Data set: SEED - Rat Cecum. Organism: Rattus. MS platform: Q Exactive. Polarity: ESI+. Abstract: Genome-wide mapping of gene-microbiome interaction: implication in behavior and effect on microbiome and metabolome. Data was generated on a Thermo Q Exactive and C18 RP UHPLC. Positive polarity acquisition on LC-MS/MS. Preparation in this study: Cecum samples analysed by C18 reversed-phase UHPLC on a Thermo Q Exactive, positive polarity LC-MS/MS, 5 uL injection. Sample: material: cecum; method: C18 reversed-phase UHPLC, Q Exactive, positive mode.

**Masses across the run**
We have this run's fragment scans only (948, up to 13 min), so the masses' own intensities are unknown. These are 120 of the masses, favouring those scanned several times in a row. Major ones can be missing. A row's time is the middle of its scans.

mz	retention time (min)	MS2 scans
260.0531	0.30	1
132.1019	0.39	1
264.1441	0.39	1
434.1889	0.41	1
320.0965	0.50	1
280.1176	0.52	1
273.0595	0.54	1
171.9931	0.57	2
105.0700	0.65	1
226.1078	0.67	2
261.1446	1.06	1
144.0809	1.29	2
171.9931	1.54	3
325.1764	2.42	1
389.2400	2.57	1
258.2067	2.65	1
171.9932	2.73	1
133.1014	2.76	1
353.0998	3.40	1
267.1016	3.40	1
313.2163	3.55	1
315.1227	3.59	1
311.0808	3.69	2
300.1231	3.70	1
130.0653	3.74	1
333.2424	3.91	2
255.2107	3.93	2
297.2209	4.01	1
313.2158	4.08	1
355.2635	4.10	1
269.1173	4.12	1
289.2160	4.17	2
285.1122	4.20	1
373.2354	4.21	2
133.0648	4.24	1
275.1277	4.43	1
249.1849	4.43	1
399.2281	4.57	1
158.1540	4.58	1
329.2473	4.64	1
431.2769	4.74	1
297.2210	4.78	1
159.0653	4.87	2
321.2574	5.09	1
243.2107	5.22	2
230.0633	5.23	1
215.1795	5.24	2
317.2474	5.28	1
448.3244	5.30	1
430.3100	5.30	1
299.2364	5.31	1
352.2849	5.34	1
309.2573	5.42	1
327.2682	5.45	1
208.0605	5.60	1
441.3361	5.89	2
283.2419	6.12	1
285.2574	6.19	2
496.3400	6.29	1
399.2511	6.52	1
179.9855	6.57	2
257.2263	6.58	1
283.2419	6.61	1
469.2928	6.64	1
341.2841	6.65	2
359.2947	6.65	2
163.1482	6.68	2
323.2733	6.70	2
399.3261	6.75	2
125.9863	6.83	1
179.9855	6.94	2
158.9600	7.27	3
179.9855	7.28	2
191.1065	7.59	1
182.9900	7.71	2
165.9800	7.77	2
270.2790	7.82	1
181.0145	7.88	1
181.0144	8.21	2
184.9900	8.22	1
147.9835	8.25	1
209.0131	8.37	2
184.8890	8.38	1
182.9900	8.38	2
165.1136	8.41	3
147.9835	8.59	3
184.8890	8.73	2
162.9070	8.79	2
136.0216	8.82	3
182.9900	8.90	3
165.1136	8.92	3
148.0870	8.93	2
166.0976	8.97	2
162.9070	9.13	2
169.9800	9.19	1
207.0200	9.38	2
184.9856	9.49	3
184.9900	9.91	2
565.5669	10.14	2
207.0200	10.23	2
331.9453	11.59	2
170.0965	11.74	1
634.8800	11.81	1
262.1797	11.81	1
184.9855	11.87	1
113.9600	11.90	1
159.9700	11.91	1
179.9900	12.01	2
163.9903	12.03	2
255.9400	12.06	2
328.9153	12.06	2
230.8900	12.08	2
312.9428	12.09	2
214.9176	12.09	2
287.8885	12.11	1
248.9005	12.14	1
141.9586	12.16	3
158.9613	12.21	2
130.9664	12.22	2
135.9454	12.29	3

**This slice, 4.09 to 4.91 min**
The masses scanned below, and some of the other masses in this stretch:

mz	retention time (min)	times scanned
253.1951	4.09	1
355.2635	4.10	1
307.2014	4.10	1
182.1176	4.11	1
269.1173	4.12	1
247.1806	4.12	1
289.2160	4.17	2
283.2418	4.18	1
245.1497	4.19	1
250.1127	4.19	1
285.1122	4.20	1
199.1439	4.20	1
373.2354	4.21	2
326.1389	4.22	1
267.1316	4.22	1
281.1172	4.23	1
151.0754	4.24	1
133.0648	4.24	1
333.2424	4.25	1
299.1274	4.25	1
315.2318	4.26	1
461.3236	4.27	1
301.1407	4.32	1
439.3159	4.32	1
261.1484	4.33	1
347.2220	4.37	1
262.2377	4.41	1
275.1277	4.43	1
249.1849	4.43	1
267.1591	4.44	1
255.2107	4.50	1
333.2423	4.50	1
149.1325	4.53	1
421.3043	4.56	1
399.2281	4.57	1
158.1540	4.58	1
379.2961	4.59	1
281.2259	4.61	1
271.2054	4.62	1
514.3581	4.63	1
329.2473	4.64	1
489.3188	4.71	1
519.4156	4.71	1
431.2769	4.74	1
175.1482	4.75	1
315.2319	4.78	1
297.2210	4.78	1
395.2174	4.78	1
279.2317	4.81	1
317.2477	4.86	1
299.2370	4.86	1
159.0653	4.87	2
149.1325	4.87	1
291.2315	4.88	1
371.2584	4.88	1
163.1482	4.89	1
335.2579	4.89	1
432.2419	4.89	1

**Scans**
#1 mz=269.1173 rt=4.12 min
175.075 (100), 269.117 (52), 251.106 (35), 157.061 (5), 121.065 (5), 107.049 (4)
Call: Ion formula C17H17O3+; adduct and structure open.
Peak assignments: 121.065 = C8H9O+; 175.075 = C11H11O2+ (loss of C6H6O); 251.106 = C17H15O2+ (loss of H2O); 269.117 = precursor
Chance of each structure: Diphenolic acid, CC(CCC(=O)O)(c1ccc(O)cc1)c1ccc(O)cc1 as [M+H-H2O]+, p=0.29; CC(=O)C(=Cc1ccc(O)cc1)Cc1ccc(O)cc1 as [M+H]+, p=0.06; none of these, p=0.65

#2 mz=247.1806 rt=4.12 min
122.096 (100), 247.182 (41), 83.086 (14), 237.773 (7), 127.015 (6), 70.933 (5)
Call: Likely formula C15H22N2O ([M+H]+, ion C15H23N2O+).
Peak assignments: 83.086 = C6H11+; 122.096 = C8H12N+; 247.182 = precursor
Chance of each structure for C15H22N2O [M+H]+: 1-cyclohexyl-3-(4-ethylphenyl)urea, CCc1ccc(NC(=O)NC2CCCCC2)cc1, p=0.11; 1-cyclohexyl-3-(3-ethylphenyl)urea, CCc1cccc(NC(=O)NC2CCCCC2)c1, p=0.05; 1-cyclohexyl-3-(2-phenylethyl)urea, O=C(NCCc1ccccc1)NC1CCCCC1, p=0.04; none of these, p=0.80

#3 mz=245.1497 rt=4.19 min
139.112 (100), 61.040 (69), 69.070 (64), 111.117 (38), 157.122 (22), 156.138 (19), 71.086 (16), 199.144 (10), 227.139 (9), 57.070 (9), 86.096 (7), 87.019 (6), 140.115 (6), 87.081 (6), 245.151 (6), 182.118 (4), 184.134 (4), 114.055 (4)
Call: Tentatively 2-(carbamoylcarbamoyl)-2-ethyl-3-methylhexanoic acid, CCCC(C)C(CC)(C(=O)O)C(=O)NC(N)=O (C11H20N2O4, [M+H]+). Class: Carboxylic acids and derivatives.
Peak assignments: 57.070 = C4H9+; 69.070 = C5H9+; 71.086 = C5H11+; 86.096 = C5H12N+; 87.019 = C2H3N2O2+; 87.081 = C5H11O+; 111.117 = C8H15+; 139.112 = C9H15O+; 156.138 = C9H18NO+ (loss of C2H3NO3); 157.122 = C9H17O2+ (loss of C2H4N2O2); 182.118 = C10H16NO2+ (loss of CH5NO2); 184.134 = C10H18NO2+ (loss of CH3NO2); 199.144 = C10H19N2O2+ (loss of CH2O2); 227.139 = C11H19N2O3+ (loss of H2O); 245.151 = precursor
Chance of each structure for C11H20N2O4 [M+H]+: 2-(carbamoylcarbamoyl)-2-ethyl-3-methylhexanoic acid, CCCC(C)C(CC)(C(=O)O)C(=O)NC(N)=O, p=0.67; none of these, p=0.33

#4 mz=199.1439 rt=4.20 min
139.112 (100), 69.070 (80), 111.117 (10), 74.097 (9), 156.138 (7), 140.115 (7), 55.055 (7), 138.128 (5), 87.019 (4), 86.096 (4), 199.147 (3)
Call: Likely formula C10H18N2O2 ([M+H]+, ion C10H19N2O2+).
Peak assignments: 55.055 = C4H7+; 69.070 = C5H9+; 74.097 = C4H12N+; 87.019 = C2H3N2O2+; 111.117 = C8H15+ (loss of C2H4N2O2); 138.128 = C9H16N+ (loss of CH3NO2); 139.112 = C9H15O+ (loss of CH4N2O); 156.138 = C9H18NO+ (loss of HNCO)
Chance of each structure for C10H18N2O2 [M+H]+: N-carbamoyl-2-ethylideneheptanamide, CC=C(CCCCC)C(=O)NC(N)=O, p=0.09; 2-amino-5-hexyl-5-methyl-1,3-oxazol-4-one, CCCCCCC1(C)OC(N)=NC1=O, p=0.09; none of these, p=0.82

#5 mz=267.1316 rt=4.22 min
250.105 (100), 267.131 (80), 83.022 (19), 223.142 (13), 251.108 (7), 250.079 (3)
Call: Comes out with scan 3, and together they fit one molecule, C11H20N2O4, as [M+H]+ there and [M+Na]+ here. So this ion is probably C11H20N2NaO4+.
Peak assignments: 223.142 = C10H20N2NaO2+ (loss of CO2); 250.105 = C11H17NNaO4+ (loss of NH3); 267.131 = precursor
Chance of each structure for C11H20N2O4 [M+Na]+: 2-(carbamoylcarbamoyl)-2-ethyl-3-methylhexanoic acid, CCCC(C)C(CC)(C(=O)O)C(=O)NC(N)=O, p=0.25; none of these, p=0.75

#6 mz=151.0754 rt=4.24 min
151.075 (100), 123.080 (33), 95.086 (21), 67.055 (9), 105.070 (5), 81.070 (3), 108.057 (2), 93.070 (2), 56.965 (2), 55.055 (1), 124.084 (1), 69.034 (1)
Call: Level 3: related to the [M+H]+ ion of 4-Methylcatechol, Cc1ccc(O)c(O)c1, with +C2H2 (+26.0157 Da). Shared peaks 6, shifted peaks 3. Formula C9H10O2, [M+H]+. Reads as C2H2 more (two carbons and a double bond). The link is tentative.
Peak assignments: 55.055 = C4H7+ (loss of C5H4O2); 67.055 = C5H7+ (loss of C4H4O2); 69.034 = C4H5O+ (loss of C5H6O); 81.070 = C6H9+ (loss of C3H2O2); 93.070 = C7H9+ (loss of C2H2O2); 95.086 = C7H11+ (loss of C2O2); 105.070 = C8H9+ (loss of CH2O2); 123.080 = C8H11O+ (loss of CO); 151.075 = precursor

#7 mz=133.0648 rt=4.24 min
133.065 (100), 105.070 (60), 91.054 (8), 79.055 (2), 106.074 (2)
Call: Ion formula C9H9O+; adduct and structure open.
Peak assignments: 91.054 = C7H7+ (loss of C2H2O); 105.070 = C8H9+ (loss of CO); 133.065 = precursor

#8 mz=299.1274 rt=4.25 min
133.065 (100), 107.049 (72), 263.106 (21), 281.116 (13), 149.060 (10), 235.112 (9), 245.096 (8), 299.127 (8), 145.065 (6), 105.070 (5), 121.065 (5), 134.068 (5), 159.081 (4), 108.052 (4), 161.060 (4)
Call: Putatively Enterolactone (C18H18O4, [M+H]+): O=C1OCC(Cc2cccc(O)c2)C1Cc1cccc(O)c1 Stereochemistry is not determined. Class: Lignans, neolignans and related compounds > Furanoid lignans.
Peak assignments: 105.070 = C8H9+; 107.049 = C7H7O+ from *Cc1cccc(O)c1; 121.065 = C8H9O+; 133.065 = C9H9O+; 145.065 = C10H9O+; 149.060 = C9H9O2+; 159.081 = C11H11O+; 161.060 = C10H9O2+; 235.112 = C17H15O+ (loss of CH2O2 + H2O); 245.096 = C18H13O+ (loss of 3 H2O); 263.106 = C18H15O2+ (loss of 2 H2O); 281.116 = C18H17O3+ (loss of H2O); 299.127 = precursor

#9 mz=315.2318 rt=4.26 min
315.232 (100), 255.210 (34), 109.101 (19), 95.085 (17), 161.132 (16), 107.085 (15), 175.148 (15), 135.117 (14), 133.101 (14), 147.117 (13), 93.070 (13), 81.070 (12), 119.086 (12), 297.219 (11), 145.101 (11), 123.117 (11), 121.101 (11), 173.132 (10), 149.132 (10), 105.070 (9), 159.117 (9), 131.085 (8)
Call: Ion formula C21H31O2+; adduct and structure open.
Peak assignments: 81.070 = C6H9+; 93.070 = C7H9+; 95.085 = C7H11+; 105.070 = C8H9+; 107.085 = C8H11+; 109.101 = C8H13+; 119.086 = C9H11+; 121.101 = C9H13+; 123.117 = C9H15+; 131.085 = C10H11+; 133.101 = C10H13+; 135.117 = C10H15+; 145.101 = C11H13+; 147.117 = C11H15+; 149.132 = C11H17+; 159.117 = C12H15+; 161.132 = C12H17+; 173.132 = C13H17+; 175.148 = C13H19+; 255.210 = C19H27+ (loss of C2H4O2); 315.232 = precursor

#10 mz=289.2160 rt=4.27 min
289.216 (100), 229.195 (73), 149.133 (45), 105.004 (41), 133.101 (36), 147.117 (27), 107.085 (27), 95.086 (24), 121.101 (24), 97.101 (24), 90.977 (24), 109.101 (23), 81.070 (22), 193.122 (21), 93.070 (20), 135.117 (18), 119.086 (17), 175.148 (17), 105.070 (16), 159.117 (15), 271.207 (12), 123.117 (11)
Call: Ion formula C19H29O2+; adduct and structure open.
Peak assignments: 81.070 = C6H9+; 93.070 = C7H9+; 95.086 = C7H11+; 97.101 = C7H13+; 105.070 = C8H9+; 107.085 = C8H11+; 109.101 = C8H13+; 119.086 = C9H11+; 121.101 = C9H13+; 123.117 = C9H15+; 133.101 = C10H13+; 135.117 = C10H15+; 147.117 = C11H15+; 149.133 = C11H17+; 159.117 = C12H15+; 175.148 = C13H19+; 193.122 = C12H17O2+ (loss of C7H12); 229.195 = C17H25+ (loss of C2H4O2); 289.216 = precursor

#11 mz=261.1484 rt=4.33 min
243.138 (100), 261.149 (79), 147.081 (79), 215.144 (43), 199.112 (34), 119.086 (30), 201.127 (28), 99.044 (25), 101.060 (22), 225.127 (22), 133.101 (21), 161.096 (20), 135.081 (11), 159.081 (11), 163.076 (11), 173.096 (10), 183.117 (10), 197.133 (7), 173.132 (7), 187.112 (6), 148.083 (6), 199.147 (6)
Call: Likely formula C16H20O3 ([M+H]+, ion C16H21O3+).
Peak assignments: 99.044 = C5H7O2+; 101.060 = C5H9O2+; 119.086 = C9H11+; 133.101 = C10H13+; 135.081 = C9H11O+; 147.081 = C10H11O+; 159.081 = C11H11O+; 161.096 = C11H13O+; 163.076 = C10H11O2+ (loss of C6H10O); 173.096 = C12H13O+ (loss of C4H8O2); 173.132 = C13H17+ (loss of C3H4O3); 183.117 = C14H15+ (loss of C2H6O3); 187.112 = C13H15O+ (loss of C3H6O2); 197.133 = C15H17+ (loss of CH2O2 + H2O); 199.112 = C14H15O+ (loss of C2H6O2); 201.127 = C14H17O+ (loss of C2H4O2); 215.144 = C15H19O+ (loss of CH2O2); 225.127 = C16H17O+ (loss of 2 H2O); 243.138 = C16H19O2+ (loss of H2O); 261.149 = precursor
Chance of each structure: CC(O)C=CC1C=CC(=O)C1=CCCCCCC(=O)O as [M+H-H2O]+, p=0.07; CC=CCC1C=CC(=O)C1=CCC1CCCC(=O)O1 as [M+H]+, p=0.05; none of these, p=0.88

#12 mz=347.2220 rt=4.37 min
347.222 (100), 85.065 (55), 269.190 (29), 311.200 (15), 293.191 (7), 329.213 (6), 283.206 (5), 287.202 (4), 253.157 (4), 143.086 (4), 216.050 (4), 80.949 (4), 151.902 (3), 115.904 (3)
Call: Likely formula C21H30O4 ([M+H]+, ion C21H31O4+). Class: Steroids and steroid derivatives.
Peak assignments: 85.065 = C5H9O+; 143.086 = C11H11+; 269.190 = C19H25O+ (loss of C2H6O3); 283.206 = C20H27O+ (loss of CH2O2 + H2O); 293.191 = C21H25O+ (loss of 3 H2O); 311.200 = C21H27O2+ (loss of 2 H2O); 347.222 = precursor
Chance of each structure for C21H30O4 [M+H]+: CC(=O)C1CCC2C3=CC(=O)C4CC(O)CCC4(C)C3C(O)CC12C, p=0.11; CC(=O)C1CCC2C3=CC(=O)C4CC(O)C(O)CC4(C)C3CCC12C, p=0.06; CC(=O)C1CCC2C3C(=O)C=C4CC(O)CCC4(C)C3C(O)CC12C, p=0.05; CC(=O)C1CCC2C3CC(O)C4=CC(=O)CC(O)C4(C)C3CCC12C, p=0.04; none of these, p=0.74

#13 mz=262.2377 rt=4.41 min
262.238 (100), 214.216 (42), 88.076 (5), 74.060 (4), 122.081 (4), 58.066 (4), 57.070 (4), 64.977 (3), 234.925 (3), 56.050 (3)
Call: Ion formula C14H32NO3+; adduct and structure open.
Peak assignments: 56.050 = C3H6N+; 57.070 = C4H9+; 58.066 = C3H8N+; 74.060 = C3H8NO+; 88.076 = C4H10NO+; 122.081 = C4H12NO3+; 214.216 = C13H28NO+ (loss of CH4O2); 262.238 = precursor

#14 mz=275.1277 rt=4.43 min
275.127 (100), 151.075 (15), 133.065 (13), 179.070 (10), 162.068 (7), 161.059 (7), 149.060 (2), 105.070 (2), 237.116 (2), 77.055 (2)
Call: Ion formula C16H19O4+; adduct and structure open.
Peak assignments: 105.070 = C8H9+; 133.065 = C9H9O+; 149.060 = C9H9O2+; 151.075 = C9H11O2+; 161.059 = C10H9O2+; 162.068 = C10H10O2+•; 179.070 = C10H11O3+ (loss of C6H8O); 275.127 = precursor

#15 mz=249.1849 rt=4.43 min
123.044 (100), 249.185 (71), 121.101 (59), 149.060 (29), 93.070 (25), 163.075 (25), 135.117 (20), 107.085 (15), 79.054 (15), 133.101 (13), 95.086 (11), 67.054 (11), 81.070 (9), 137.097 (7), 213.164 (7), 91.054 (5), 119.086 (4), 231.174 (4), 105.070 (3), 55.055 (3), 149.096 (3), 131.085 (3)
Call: Ion formula C16H25O2+; adduct and structure open.
Peak assignments: 67.054 = C5H7+; 79.054 = C6H7+; 81.070 = C6H9+; 91.054 = C7H7+; 93.070 = C7H9+; 95.086 = C7H11+; 107.085 = C8H11+; 119.086 = C9H11+; 121.101 = C9H13+; 123.044 = C7H7O2+; 133.101 = C10H13+; 135.117 = C10H15+; 137.097 = C9H13O+; 149.060 = C9H9O2+; 163.075 = C10H11O2+ (loss of C6H14); 213.164 = C16H21+ (loss of 2 H2O); 249.185 = precursor

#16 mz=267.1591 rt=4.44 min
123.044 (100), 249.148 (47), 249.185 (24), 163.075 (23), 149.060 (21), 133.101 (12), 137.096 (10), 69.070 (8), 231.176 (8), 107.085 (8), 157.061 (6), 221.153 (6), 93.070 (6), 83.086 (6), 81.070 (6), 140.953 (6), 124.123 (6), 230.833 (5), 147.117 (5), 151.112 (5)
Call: Likely formula C15H22O4 ([M+H]+, ion C15H23O4+).
Peak assignments: 69.070 = C5H9+; 81.070 = C6H9+; 83.086 = C6H11+; 93.070 = C7H9+; 107.085 = C8H11+; 123.044 = C7H7O2+; 133.101 = C10H13+; 137.096 = C9H13O+; 147.117 = C11H15+; 149.060 = C9H9O2+; 151.112 = C10H15O+; 163.075 = C10H11O2+; 221.153 = C14H21O2+ (loss of CH2O2); 249.148 = C15H21O3+ (loss of H2O)
Chance of each structure for C15H22O4 [M+H]+: O=C(O)CCCCCCCCc1ccc(O)c(O)c1, p=0.22; O=C(O)CCCCCCCCc1cc(O)cc(O)c1 (in silico), p=0.03; none of these, p=0.75

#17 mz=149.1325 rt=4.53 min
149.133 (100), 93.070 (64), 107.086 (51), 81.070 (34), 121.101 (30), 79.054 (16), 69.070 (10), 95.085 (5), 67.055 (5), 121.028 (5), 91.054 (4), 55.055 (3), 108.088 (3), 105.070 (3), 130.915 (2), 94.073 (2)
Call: Ion formula C11H17+; adduct and structure open.
Peak assignments: 55.055 = C4H7+ (loss of C7H10); 67.055 = C5H7+ (loss of C6H10); 69.070 = C5H9+ (loss of C6H8); 79.054 = C6H7+ (loss of C5H10); 81.070 = C6H9+ (loss of C5H8); 91.054 = C7H7+ (loss of C4H10); 93.070 = C7H9+ (loss of C4H8); 95.085 = C7H11+ (loss of C4H6); 105.070 = C8H9+ (loss of C3H8); 107.086 = C8H11+ (loss of C3H6); 121.101 = C9H13+ (loss of C2H4); 149.133 = precursor

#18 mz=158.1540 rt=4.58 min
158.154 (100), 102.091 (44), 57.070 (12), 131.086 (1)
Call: Likely formula C9H19NO ([M+H]+, ion C9H20NO+).
Peak assignments: 57.070 = C4H9+; 102.091 = C5H12NO+ (loss of C4H8); 158.154 = precursor

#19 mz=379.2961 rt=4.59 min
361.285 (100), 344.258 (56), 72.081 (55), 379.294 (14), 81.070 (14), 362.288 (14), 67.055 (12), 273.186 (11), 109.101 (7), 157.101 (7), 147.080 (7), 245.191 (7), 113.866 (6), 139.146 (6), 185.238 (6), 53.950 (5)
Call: Likely formula C22H38N2O3 ([M+H]+, ion C22H39N2O3+).
Peak assignments: 67.055 = C5H7+; 72.081 = C4H10N+; 81.070 = C6H9+; 109.101 = C8H13+; 147.080 = C10H11O+; 157.101 = C12H13+; 245.191 = C17H25O+; 344.258 = C22H34NO2+ (loss of H2O + NH3); 361.285 = C22H37N2O2+ (loss of H2O); 379.294 = precursor

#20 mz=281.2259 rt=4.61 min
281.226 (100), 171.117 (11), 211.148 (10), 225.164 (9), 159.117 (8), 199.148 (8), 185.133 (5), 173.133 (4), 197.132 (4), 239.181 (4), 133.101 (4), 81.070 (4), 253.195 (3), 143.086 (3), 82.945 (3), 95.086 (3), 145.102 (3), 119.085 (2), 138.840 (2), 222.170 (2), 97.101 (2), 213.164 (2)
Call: Ion formula C21H29+; adduct and structure open.
Peak assignments: 81.070 = C6H9+; 95.086 = C7H11+; 97.101 = C7H13+; 119.085 = C9H11+; 133.101 = C10H13+; 143.086 = C11H11+; 145.102 = C11H13+; 159.117 = C12H15+; 171.117 = C13H15+; 173.133 = C13H17+; 185.133 = C14H17+ (loss of C7H12); 197.132 = C15H17+ (loss of C6H12); 199.148 = C15H19+ (loss of C6H10); 211.148 = C16H19+ (loss of C5H10); 213.164 = C16H21+ (loss of C5H8); 225.164 = C17H21+ (loss of C4H8); 253.195 = C19H25+ (loss of C2H4); 281.226 = precursor

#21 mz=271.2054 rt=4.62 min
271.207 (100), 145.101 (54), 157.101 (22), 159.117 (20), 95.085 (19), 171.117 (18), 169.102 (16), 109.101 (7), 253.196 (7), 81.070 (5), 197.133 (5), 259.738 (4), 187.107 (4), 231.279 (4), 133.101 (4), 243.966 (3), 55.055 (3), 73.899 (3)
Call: Ion formula C19H27O+; adduct and structure open.
Peak assignments: 55.055 = C4H7+; 81.070 = C6H9+; 95.085 = C7H11+; 109.101 = C8H13+; 133.101 = C10H13+; 145.101 = C11H13+; 157.101 = C12H13+; 159.117 = C12H15+; 169.102 = C13H13+; 171.117 = C13H15+; 197.133 = C15H17+ (loss of C4H10O); 253.196 = C19H25+ (loss of H2O); 271.207 = precursor

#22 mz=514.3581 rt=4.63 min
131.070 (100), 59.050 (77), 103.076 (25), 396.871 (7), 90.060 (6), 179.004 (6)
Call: Likely formula C24H48O10 ([M+NH4]+, ion C24H52NO10+).
Peak assignments: 59.050 = C3H7O+; 103.076 = C5H11O2+; 131.070 = C6H11O3+
Chance of each structure for C24H48O10 [M+NH4]+: CC(O)COC(C)COC(C)COC(C)COC(C)COC(C)COC(C)COC(C)C(=O)O (in silico), p=0.16; CC(O)COC(C)COC(C)COC(C)C(=O)OC(C)COC(C)COC(C)COC(C)CO, p=0.08; CC(O)COC(C)COC(C)COC(C)COC(C)COC(C)COC(C)COCCC(=O)O, p=0.04; none of these, p=0.72

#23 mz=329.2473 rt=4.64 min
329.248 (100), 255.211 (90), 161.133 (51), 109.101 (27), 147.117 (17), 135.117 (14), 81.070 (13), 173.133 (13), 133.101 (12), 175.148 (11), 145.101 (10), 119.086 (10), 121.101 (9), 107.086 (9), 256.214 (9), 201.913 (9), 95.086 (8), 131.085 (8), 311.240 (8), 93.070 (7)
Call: Ion formula C22H33O2+; adduct and structure open. Class: Steroids and steroid derivatives.
Peak assignments: 81.070 = C6H9+; 93.070 = C7H9+; 95.086 = C7H11+; 107.086 = C8H11+; 109.101 = C8H13+; 119.086 = C9H11+; 121.101 = C9H13+; 131.085 = C10H11+; 133.101 = C10H13+; 135.117 = C10H15+; 145.101 = C11H13+; 147.117 = C11H15+; 161.133 = C12H17+; 173.133 = C13H17+; 175.148 = C13H19+; 255.211 = C19H27+ (loss of C3H6O2); 329.248 = precursor

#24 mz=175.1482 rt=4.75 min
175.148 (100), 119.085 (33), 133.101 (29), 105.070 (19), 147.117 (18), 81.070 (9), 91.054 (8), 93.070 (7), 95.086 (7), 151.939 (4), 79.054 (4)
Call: Ion formula C13H19+; adduct and structure open.
Peak assignments: 79.054 = C6H7+ (loss of C7H12); 81.070 = C6H9+ (loss of C7H10); 91.054 = C7H7+ (loss of C6H12); 93.070 = C7H9+ (loss of C6H10); 95.086 = C7H11+ (loss of C6H8); 105.070 = C8H9+ (loss of C5H10); 119.085 = C9H11+ (loss of C4H8); 133.101 = C10H13+ (loss of C3H6); 147.117 = C11H15+ (loss of C2H4); 175.148 = precursor

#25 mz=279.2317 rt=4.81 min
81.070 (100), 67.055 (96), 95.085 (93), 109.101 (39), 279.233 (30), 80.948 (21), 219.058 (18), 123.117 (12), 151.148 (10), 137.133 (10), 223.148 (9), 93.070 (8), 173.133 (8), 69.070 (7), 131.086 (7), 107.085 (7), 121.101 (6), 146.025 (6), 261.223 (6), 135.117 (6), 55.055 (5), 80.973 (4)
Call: Ion formula C18H31O2+; adduct and structure open. Class: Fatty Acyls.
Peak assignments: 55.055 = C4H7+; 67.055 = C5H7+; 69.070 = C5H9+; 81.070 = C6H9+; 93.070 = C7H9+; 95.085 = C7H11+; 107.085 = C8H11+; 109.101 = C8H13+; 121.101 = C9H13+; 123.117 = C9H15+; 131.086 = C10H11+; 135.117 = C10H15+; 137.133 = C10H17+; 151.148 = C11H19+; 279.233 = precursor

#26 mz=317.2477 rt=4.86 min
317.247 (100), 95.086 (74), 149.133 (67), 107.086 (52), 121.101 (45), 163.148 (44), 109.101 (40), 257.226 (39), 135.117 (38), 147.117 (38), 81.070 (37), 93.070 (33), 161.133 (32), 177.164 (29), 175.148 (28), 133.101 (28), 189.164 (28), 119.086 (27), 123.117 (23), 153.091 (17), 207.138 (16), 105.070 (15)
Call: Ion formula C21H33O2+; adduct and structure open.
Peak assignments: 81.070 = C6H9+; 93.070 = C7H9+; 95.086 = C7H11+; 105.070 = C8H9+; 107.086 = C8H11+; 109.101 = C8H13+; 119.086 = C9H11+; 121.101 = C9H13+; 123.117 = C9H15+; 133.101 = C10H13+; 135.117 = C10H15+; 147.117 = C11H15+; 149.133 = C11H17+; 153.091 = C9H13O2+; 161.133 = C12H17+; 163.148 = C12H19+; 175.148 = C13H19+; 177.164 = C13H21+; 189.164 = C14H21+; 207.138 = C13H19O2+; 257.226 = C19H29+ (loss of C2H4O2); 317.247 = precursor

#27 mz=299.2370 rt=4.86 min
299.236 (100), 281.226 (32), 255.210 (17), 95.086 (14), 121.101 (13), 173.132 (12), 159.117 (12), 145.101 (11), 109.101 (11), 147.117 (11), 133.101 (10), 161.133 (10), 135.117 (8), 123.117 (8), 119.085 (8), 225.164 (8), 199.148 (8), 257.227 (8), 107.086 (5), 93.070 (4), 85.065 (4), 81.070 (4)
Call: Ion formula C21H31O+; adduct and structure open. Class: Steroids and steroid derivatives.
Peak assignments: 81.070 = C6H9+; 85.065 = C5H9O+; 93.070 = C7H9+; 95.086 = C7H11+; 107.086 = C8H11+; 109.101 = C8H13+; 119.085 = C9H11+; 121.101 = C9H13+; 123.117 = C9H15+; 133.101 = C10H13+; 135.117 = C10H15+; 145.101 = C11H13+; 147.117 = C11H15+; 159.117 = C12H15+; 161.133 = C12H17+; 173.132 = C13H17+; 199.148 = C15H19+; 225.164 = C17H21+ (loss of C4H10O); 255.210 = C19H27+ (loss of C2H4O); 257.227 = C19H29+ (loss of C2H2O); 281.226 = C21H29+ (loss of H2O); 299.236 = precursor

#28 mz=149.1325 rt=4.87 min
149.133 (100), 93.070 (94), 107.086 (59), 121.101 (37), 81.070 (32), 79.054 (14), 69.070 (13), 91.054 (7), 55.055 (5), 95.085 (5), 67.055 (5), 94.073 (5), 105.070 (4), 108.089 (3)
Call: Ion formula C11H17+; adduct and structure open.
Peak assignments: 55.055 = C4H7+ (loss of C7H10); 67.055 = C5H7+ (loss of C6H10); 69.070 = C5H9+ (loss of C6H8); 79.054 = C6H7+ (loss of C5H10); 81.070 = C6H9+ (loss of C5H8); 91.054 = C7H7+ (loss of C4H10); 93.070 = C7H9+ (loss of C4H8); 95.085 = C7H11+ (loss of C4H6); 105.070 = C8H9+ (loss of C3H8); 107.086 = C8H11+ (loss of C3H6); 121.101 = C9H13+ (loss of C2H4); 149.133 = precursor

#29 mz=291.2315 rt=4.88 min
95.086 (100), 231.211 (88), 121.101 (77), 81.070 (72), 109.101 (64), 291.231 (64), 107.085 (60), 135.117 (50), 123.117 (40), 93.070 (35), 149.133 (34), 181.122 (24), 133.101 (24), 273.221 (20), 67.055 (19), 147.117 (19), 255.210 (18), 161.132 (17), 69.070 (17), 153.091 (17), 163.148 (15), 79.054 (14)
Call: Ion formula C19H31O2+; adduct and structure open.
Peak assignments: 67.055 = C5H7+; 69.070 = C5H9+; 79.054 = C6H7+; 81.070 = C6H9+; 93.070 = C7H9+; 95.086 = C7H11+; 107.085 = C8H11+; 109.101 = C8H13+; 121.101 = C9H13+; 123.117 = C9H15+; 133.101 = C10H13+; 135.117 = C10H15+; 147.117 = C11H15+; 149.133 = C11H17+; 153.091 = C9H13O2+; 161.132 = C12H17+; 163.148 = C12H19+; 181.122 = C11H17O2+; 231.211 = C17H27+ (loss of C2H4O2); 255.210 = C19H27+ (loss of 2 H2O); 273.221 = C19H29O+ (loss of H2O); 291.231 = precursor
Chance of each structure: CC12CCC3C(CCC4CCCCC43C)C1CC(=O)OC2 as [M+H]+, p=0.24; CC1(O)CCC2C(CCC3CCCCC32C)C1CCC(=O)O as [M+H-H2O]+, p=0.03; none of these, p=0.73

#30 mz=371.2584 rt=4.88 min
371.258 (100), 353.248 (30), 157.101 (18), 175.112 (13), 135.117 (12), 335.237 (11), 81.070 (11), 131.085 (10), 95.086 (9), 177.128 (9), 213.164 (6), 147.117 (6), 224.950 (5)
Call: Ion formula C24H35O3+; adduct and structure open. Class: Steroids and steroid derivatives.
Peak assignments: 81.070 = C6H9+; 95.086 = C7H11+; 131.085 = C10H11+; 135.117 = C10H15+; 147.117 = C11H15+; 157.101 = C12H13+; 175.112 = C12H15O+; 177.128 = C12H17O+; 213.164 = C16H21+; 335.237 = C24H31O+ (loss of 2 H2O); 353.248 = C24H33O2+ (loss of H2O); 371.258 = precursor
Chance of each structure for C24H34O3 [M+H]+: CC(CCC(=O)O)C1CCC2C3C(=O)C=C4C=CCCC4(C)C3CCC12C (in silico), p=0.05; 3-Oxo-5beta-chola-7,9(11)-dien-24-oic Acid, CC(CCC(=O)O)C1CCC2C3=CCC4CC(=O)CCC4(C)C3=CCC21C, p=0.05; none of these, p=0.90

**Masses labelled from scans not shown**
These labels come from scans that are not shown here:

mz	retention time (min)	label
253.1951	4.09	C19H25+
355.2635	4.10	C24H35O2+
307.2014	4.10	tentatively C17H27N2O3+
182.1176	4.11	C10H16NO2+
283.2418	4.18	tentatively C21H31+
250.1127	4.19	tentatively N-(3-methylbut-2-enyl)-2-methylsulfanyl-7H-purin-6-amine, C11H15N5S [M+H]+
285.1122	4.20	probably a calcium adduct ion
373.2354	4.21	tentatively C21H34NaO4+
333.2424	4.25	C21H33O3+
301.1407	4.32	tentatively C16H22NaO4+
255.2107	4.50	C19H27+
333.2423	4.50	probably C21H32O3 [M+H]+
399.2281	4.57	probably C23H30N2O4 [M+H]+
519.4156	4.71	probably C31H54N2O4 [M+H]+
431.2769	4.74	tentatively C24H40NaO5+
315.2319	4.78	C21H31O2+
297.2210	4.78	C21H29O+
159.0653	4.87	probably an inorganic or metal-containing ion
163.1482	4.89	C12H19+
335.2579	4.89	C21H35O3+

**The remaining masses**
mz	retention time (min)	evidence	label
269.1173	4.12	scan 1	C17H17O3+
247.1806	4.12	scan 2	probably C15H22N2O [M+H]+
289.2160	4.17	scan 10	C19H29O2+
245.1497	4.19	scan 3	tentatively 2-(carbamoylcarbamoyl)-2-ethyl-3-methylhexanoic acid, C11H20N2O4 [M+H]+
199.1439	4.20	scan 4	probably C10H18N2O2 [M+H]+
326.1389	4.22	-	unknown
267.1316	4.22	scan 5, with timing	probably [M+Na]+ of the molecule that gives 245.1497 (C11H20N2O4)
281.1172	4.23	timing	probably [M+H-H2O]+ of the molecule that gives 299.1274 (putatively Enterolactone)
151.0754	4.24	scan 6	probably C9H10O2 [M+H]+
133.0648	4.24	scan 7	C9H9O+
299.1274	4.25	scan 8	putatively Enterolactone, C18H18O4 [M+H]+
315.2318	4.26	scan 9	C21H31O2+
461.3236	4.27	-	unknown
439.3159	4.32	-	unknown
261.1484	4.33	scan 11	probably C16H20O3 [M+H]+
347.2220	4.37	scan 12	probably C21H30O4 [M+H]+
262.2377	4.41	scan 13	C14H32NO3+
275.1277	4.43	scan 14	C16H19O4+
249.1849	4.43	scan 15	C16H25O2+
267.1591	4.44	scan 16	probably C15H22O4 [M+H]+
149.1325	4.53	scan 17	C11H17+
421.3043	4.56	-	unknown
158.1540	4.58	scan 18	probably C9H19NO [M+H]+
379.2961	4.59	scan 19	probably C22H38N2O3 [M+H]+
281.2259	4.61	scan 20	C21H29+
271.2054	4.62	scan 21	C19H27O+
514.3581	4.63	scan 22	probably C24H48O10 [M+NH4]+
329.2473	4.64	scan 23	C22H33O2+
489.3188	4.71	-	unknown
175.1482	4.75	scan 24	C13H19+
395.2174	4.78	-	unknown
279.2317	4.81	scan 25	C18H31O2+
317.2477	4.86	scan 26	C21H33O2+
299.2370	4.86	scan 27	C21H31O+
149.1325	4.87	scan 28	C11H17+
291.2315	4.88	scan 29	C19H31O2+
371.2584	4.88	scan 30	C24H35O3+
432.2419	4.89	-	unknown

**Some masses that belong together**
- At 4.19 min, 2 masses probably come from one molecule, tentatively 2-(carbamoylcarbamoyl)-2-ethyl-3-methylhexanoic acid (C11H20N2O4): 245.1497 [M+H]+ and 267.1316 [M+Na]+.
- At 4.25 min, 2 masses probably come from one molecule, putatively Enterolactone (C18H18O4): 299.1274 [M+H]+ and 281.1172 [M+H-H2O]+.